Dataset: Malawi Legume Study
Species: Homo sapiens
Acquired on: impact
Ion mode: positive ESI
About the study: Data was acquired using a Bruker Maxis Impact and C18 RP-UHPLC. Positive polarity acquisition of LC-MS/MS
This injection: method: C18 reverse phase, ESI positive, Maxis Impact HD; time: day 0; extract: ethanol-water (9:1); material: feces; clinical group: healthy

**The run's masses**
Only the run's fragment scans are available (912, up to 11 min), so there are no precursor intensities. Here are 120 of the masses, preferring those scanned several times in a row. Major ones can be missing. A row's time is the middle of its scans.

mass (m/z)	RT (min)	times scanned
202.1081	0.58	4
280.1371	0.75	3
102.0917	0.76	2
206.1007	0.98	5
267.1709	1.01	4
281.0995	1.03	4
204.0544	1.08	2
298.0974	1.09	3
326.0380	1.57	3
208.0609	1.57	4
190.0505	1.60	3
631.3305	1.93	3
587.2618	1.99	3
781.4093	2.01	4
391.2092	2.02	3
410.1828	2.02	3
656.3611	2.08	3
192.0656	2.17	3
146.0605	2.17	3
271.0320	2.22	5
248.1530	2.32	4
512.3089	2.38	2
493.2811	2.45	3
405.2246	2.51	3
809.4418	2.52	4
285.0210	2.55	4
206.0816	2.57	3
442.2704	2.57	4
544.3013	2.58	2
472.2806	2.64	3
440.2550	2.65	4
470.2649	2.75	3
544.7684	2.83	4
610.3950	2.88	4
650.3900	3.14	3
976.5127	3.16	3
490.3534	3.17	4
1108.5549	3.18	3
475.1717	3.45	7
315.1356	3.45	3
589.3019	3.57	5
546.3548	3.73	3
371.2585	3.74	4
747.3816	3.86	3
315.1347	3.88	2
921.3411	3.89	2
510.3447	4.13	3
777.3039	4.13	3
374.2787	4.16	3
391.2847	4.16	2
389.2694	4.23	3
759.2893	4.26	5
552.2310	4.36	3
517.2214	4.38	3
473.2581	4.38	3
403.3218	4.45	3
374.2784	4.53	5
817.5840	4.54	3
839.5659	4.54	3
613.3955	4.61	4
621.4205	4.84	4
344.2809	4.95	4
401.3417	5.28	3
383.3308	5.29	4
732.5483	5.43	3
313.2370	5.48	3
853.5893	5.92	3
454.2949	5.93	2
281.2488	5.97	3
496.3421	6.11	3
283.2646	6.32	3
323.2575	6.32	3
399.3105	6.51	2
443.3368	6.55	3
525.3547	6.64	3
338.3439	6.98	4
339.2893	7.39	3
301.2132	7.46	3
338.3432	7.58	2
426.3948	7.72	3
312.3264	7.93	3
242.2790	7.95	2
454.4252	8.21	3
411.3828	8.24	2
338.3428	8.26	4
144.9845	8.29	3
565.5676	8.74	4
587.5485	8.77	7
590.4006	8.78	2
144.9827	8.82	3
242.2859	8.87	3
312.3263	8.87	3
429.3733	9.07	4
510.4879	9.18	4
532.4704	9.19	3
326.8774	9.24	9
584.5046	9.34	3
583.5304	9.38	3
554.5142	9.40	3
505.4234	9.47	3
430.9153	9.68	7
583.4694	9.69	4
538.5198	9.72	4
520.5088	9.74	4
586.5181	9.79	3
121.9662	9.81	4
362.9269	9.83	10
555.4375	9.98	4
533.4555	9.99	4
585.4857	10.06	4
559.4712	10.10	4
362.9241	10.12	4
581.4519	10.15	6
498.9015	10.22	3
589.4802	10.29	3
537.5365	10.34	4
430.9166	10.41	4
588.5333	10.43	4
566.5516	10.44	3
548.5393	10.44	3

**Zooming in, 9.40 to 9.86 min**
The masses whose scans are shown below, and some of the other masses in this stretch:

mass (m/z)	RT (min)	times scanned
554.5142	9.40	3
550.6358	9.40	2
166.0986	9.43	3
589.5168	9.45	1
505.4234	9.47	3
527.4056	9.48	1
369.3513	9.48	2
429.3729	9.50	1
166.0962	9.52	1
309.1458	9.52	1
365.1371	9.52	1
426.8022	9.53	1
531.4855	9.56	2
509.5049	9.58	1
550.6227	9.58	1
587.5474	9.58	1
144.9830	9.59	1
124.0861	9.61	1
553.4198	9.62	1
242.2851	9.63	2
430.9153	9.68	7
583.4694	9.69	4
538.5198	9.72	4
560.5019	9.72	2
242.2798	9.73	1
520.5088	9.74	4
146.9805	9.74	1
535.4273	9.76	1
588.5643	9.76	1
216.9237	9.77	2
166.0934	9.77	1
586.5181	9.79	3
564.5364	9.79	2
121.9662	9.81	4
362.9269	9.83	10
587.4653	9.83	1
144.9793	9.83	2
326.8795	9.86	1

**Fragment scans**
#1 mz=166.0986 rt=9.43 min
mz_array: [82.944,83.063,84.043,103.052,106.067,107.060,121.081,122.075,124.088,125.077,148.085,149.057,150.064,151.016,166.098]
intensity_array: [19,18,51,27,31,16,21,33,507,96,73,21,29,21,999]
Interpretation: Likely formula C8H11N3O ([M+H]+, ion C8H12N3O+). A better scan would help confirm this.
Peak formulas, by exact mass: 124.088 = C6H10N3+ (loss of C2H2O) | 166.098 = C8H12N3O+ precursor
Chance of each structure for C8H11N3O [M+H]+: 0.06 N-(2,5-dimethylpyrimidin-4-yl)acetamide, CC(=O)Nc1nc(C)ncc1C (in silico) | 0.04 N-(2,6-dimethylpyrimidin-4-yl)acetamide, CC(=O)Nc1cc(C)nc(C)n1 (in silico) | 0.04 N-(4,6-dimethylpyrimidin-2-yl)acetamide, CC(=O)Nc1nc(C)cc(C)n1 | 0.86 other

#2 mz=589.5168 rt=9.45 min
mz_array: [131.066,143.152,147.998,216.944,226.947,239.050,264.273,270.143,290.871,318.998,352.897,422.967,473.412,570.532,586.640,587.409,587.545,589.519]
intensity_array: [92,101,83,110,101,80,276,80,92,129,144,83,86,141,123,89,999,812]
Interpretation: Tentative composition C38H69O4+. A better scan would help confirm this. Much of the strong signal is not assigned to this ion.

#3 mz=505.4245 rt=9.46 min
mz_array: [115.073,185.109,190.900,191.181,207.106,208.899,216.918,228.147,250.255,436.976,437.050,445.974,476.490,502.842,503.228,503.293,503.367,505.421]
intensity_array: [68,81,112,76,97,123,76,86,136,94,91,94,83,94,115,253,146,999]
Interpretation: Tentative composition C30H58NaO4+. Another ion of the same compound would help confirm this.

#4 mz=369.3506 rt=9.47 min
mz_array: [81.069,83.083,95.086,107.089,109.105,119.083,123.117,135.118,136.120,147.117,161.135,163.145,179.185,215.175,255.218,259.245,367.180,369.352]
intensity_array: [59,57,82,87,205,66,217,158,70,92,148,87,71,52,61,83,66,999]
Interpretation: Tentative composition C27H45+.

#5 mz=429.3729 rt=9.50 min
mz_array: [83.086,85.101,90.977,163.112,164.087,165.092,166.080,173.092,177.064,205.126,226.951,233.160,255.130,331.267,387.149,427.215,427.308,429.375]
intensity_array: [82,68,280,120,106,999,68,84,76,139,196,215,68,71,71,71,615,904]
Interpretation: The ion is C29H49O2+.

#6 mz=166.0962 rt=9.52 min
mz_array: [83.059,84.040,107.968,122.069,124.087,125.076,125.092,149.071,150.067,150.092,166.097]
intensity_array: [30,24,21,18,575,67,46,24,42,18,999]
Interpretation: Tentative composition C8H12N3O+. A better scan would help confirm this.
Peak formulas, by exact mass: 124.087 = C6H10N3+ (loss of C2H2O) | 149.071 = C8H9N2O+ (loss of NH3) | 150.067 = C7H8N3O+ (loss of CH4) | 166.097 = C8H12N3O+ precursor

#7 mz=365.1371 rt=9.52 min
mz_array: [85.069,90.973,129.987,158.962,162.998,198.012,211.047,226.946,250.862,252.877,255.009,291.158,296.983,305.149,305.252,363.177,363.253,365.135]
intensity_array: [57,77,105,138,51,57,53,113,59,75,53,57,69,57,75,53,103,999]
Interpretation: Tentative composition C20H22NaO5+. A better scan would help confirm this.

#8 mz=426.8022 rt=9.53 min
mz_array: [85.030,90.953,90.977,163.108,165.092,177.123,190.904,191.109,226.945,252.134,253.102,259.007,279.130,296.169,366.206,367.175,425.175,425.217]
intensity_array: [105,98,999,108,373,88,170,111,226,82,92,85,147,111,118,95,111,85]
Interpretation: Low-mass fragments fit 165.092 C10H13O2+, 85.030 C4H5O2+. No confident formula. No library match.

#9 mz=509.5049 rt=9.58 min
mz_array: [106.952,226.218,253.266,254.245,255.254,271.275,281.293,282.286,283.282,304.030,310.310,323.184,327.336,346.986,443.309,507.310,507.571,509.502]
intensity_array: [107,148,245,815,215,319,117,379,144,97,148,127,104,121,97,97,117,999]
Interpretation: The ion is C32H65N2O2+. A better scan would help confirm this.

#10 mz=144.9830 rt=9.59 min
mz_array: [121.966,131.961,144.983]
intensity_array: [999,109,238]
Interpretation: Tentative composition C5H2N2NaS+. The call may need more than this one scan. Much of the strong signal is not assigned to this ion.

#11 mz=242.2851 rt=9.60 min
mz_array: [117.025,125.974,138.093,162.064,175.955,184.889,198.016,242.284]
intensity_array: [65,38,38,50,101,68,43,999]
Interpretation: Tentative composition C16H36N+.

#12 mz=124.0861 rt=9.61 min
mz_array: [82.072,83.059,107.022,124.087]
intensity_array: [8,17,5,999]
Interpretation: The ion is C6H10N3+. A better scan would help confirm this.
Peak formulas, by exact mass: 83.059 = C4H7N2+ (loss of C2H3N) | 124.087 = C6H10N3+ precursor

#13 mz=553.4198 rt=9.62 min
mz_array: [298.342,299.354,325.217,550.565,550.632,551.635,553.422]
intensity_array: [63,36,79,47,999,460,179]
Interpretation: Tentative composition C34H58NaO4+. A better scan would help confirm this. Much of the strong signal is not assigned to this ion.

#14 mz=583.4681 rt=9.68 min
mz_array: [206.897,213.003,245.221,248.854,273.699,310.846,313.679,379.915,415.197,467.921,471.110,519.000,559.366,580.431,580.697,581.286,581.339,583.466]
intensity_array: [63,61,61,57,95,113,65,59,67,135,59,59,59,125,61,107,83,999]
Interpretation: Tentative composition C36H64NaO4+. Another ion of the same compound would help confirm this.

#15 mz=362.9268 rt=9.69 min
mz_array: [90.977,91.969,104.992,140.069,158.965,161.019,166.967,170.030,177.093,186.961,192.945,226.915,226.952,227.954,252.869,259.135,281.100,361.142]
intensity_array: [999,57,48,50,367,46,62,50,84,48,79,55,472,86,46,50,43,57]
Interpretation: Reads as salt cluster ion.

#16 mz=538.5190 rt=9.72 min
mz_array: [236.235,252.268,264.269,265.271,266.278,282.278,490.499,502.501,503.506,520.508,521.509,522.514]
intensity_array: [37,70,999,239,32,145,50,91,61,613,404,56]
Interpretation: Cer 18:1;O2/16:0, C34H67NO3, [M+H]+; ceramide by its class-specific fragments.
Peak formulas, by exact mass: 252.268 = C17H34N+ | 264.269 = C18H34N+ | 282.278 = C18H36NO+ | 490.499 = C33H64NO+ (loss of CH4O2) | 502.501 = C34H64NO+ (loss of 2 H2O) | 520.508 = C34H66NO2+ (loss of H2O)

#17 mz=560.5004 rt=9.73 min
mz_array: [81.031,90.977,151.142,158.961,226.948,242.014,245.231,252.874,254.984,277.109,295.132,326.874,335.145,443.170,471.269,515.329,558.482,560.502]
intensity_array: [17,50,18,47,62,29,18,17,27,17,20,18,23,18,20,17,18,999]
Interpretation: Comes out with scan 16, and together they fit one molecule, C34H67NO3, as [M+H]+ there and [M+Na]+ here. Without that clue: Tentative composition C36H66NO3+. A better scan would help confirm this.

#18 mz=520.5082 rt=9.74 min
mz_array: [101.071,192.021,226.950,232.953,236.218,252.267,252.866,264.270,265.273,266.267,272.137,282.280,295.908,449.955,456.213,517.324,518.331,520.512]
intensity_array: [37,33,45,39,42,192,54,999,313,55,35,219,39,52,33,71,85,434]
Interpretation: Elutes with scan 16, and together they fit one molecule, C34H67NO3, as [M+H]+ there and [M+H-H2O]+ here. The ion is then C34H66NO2+.
Peak formulas, by exact mass: 264.270 = C18H34N+ | 282.280 = C18H36NO+ | 520.512 = C34H66NO2+ precursor

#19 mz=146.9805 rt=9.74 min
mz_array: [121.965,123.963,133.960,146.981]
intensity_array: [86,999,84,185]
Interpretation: Reads as inorganic or metal-containing ion.

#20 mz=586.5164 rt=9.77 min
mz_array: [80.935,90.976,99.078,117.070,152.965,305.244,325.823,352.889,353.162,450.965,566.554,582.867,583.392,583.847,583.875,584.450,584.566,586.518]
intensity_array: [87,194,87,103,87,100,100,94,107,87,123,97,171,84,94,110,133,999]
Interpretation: The ion is C36H69NNaO3+. Another ion of the same compound would help confirm this.

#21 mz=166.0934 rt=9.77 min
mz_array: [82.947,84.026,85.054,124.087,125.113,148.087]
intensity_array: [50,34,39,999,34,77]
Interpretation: Tentative composition C10H13O2+. What was isolated is the M+1 isotope of that ion.

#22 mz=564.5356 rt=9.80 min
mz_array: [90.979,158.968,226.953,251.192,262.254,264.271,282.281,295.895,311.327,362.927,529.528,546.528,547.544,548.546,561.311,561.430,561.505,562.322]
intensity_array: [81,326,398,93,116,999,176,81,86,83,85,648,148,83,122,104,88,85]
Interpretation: Level 3: Cer 18:1;O2/18:1 | C36H69NO3 | [M+H]+.
Peak formulas, by exact mass: 262.254 = C18H32N+ | 282.281 = C18H36NO+ | 546.528 = C36H68NO2+ (loss of H2O)

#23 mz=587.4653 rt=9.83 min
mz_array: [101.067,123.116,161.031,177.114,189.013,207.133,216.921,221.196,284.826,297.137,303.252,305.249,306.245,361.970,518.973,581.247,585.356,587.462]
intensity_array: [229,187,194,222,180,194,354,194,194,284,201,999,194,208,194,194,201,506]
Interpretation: Tentative composition C37H63O5+. A better scan would help confirm this.

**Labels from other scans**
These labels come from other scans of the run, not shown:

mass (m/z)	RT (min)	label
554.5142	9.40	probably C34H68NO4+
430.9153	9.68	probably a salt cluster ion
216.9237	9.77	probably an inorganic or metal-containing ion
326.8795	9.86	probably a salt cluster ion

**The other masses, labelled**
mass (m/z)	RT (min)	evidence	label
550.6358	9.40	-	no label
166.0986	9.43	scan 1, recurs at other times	probably C8H11N3O [M+H]+ (perhaps background, or a peak's tail)
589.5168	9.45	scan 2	tentatively C38H69O4+ (the spectrum may be mixed)
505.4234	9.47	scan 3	tentatively C30H58NaO4+
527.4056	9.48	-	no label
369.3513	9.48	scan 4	tentatively C27H45+
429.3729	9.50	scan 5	probably C29H49O2+
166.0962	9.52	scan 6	tentatively C8H12N3O+
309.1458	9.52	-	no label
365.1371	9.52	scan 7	tentatively C20H22NaO5+
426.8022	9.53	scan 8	no label
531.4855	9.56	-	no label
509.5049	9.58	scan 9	probably C32H65N2O2+
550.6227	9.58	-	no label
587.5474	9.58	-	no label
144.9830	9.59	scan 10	tentatively C5H2N2NaS+ (the spectrum may be mixed)
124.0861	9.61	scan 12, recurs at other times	probably C6H10N3+ (perhaps background, or a peak's tail)
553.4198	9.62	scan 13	tentatively C34H58NaO4+ (the spectrum may be mixed)
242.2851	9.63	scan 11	tentatively C16H36N+
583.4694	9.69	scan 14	tentatively C36H64NaO4+
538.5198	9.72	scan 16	Cer 18:1;O2/16:0, C34H67NO3 [M+H]+
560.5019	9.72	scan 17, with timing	tentatively C36H66NO3+, though it may just be [M+Na]+ of the molecule that gives 538.5198 (Cer 18:1;O2/16:0)
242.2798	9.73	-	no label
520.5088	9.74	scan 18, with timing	probably [M+H-H2O]+ of the molecule that gives 538.5198 (Cer 18:1;O2/16:0)
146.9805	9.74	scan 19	probably an inorganic or metal-containing ion
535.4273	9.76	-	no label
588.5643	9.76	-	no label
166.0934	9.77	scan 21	perhaps an isotope peak of C10H13O2+
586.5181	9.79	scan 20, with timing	probably [M+Na]+ of the molecule that gives 564.5364 (Cer 18:1;O2/18:1)
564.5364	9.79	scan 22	Cer 18:1;O2/18:1, C36H69NO3 [M+H]+
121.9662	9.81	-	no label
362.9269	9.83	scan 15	probably a salt cluster ion
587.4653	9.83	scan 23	tentatively C37H63O5+
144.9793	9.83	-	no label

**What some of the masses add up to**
- At 9.72 min, 2 masses probably come from one molecule, Cer 18:1;O2/16:0 (C34H67NO3): 538.5198 [M+H]+ and 520.5088 [M+H-H2O]+.
- At 9.79 min, 2 masses probably come from one molecule, Cer 18:1;O2/18:1 (C36H69NO3): 564.5364 [M+H]+ and 586.5181 [M+Na]+.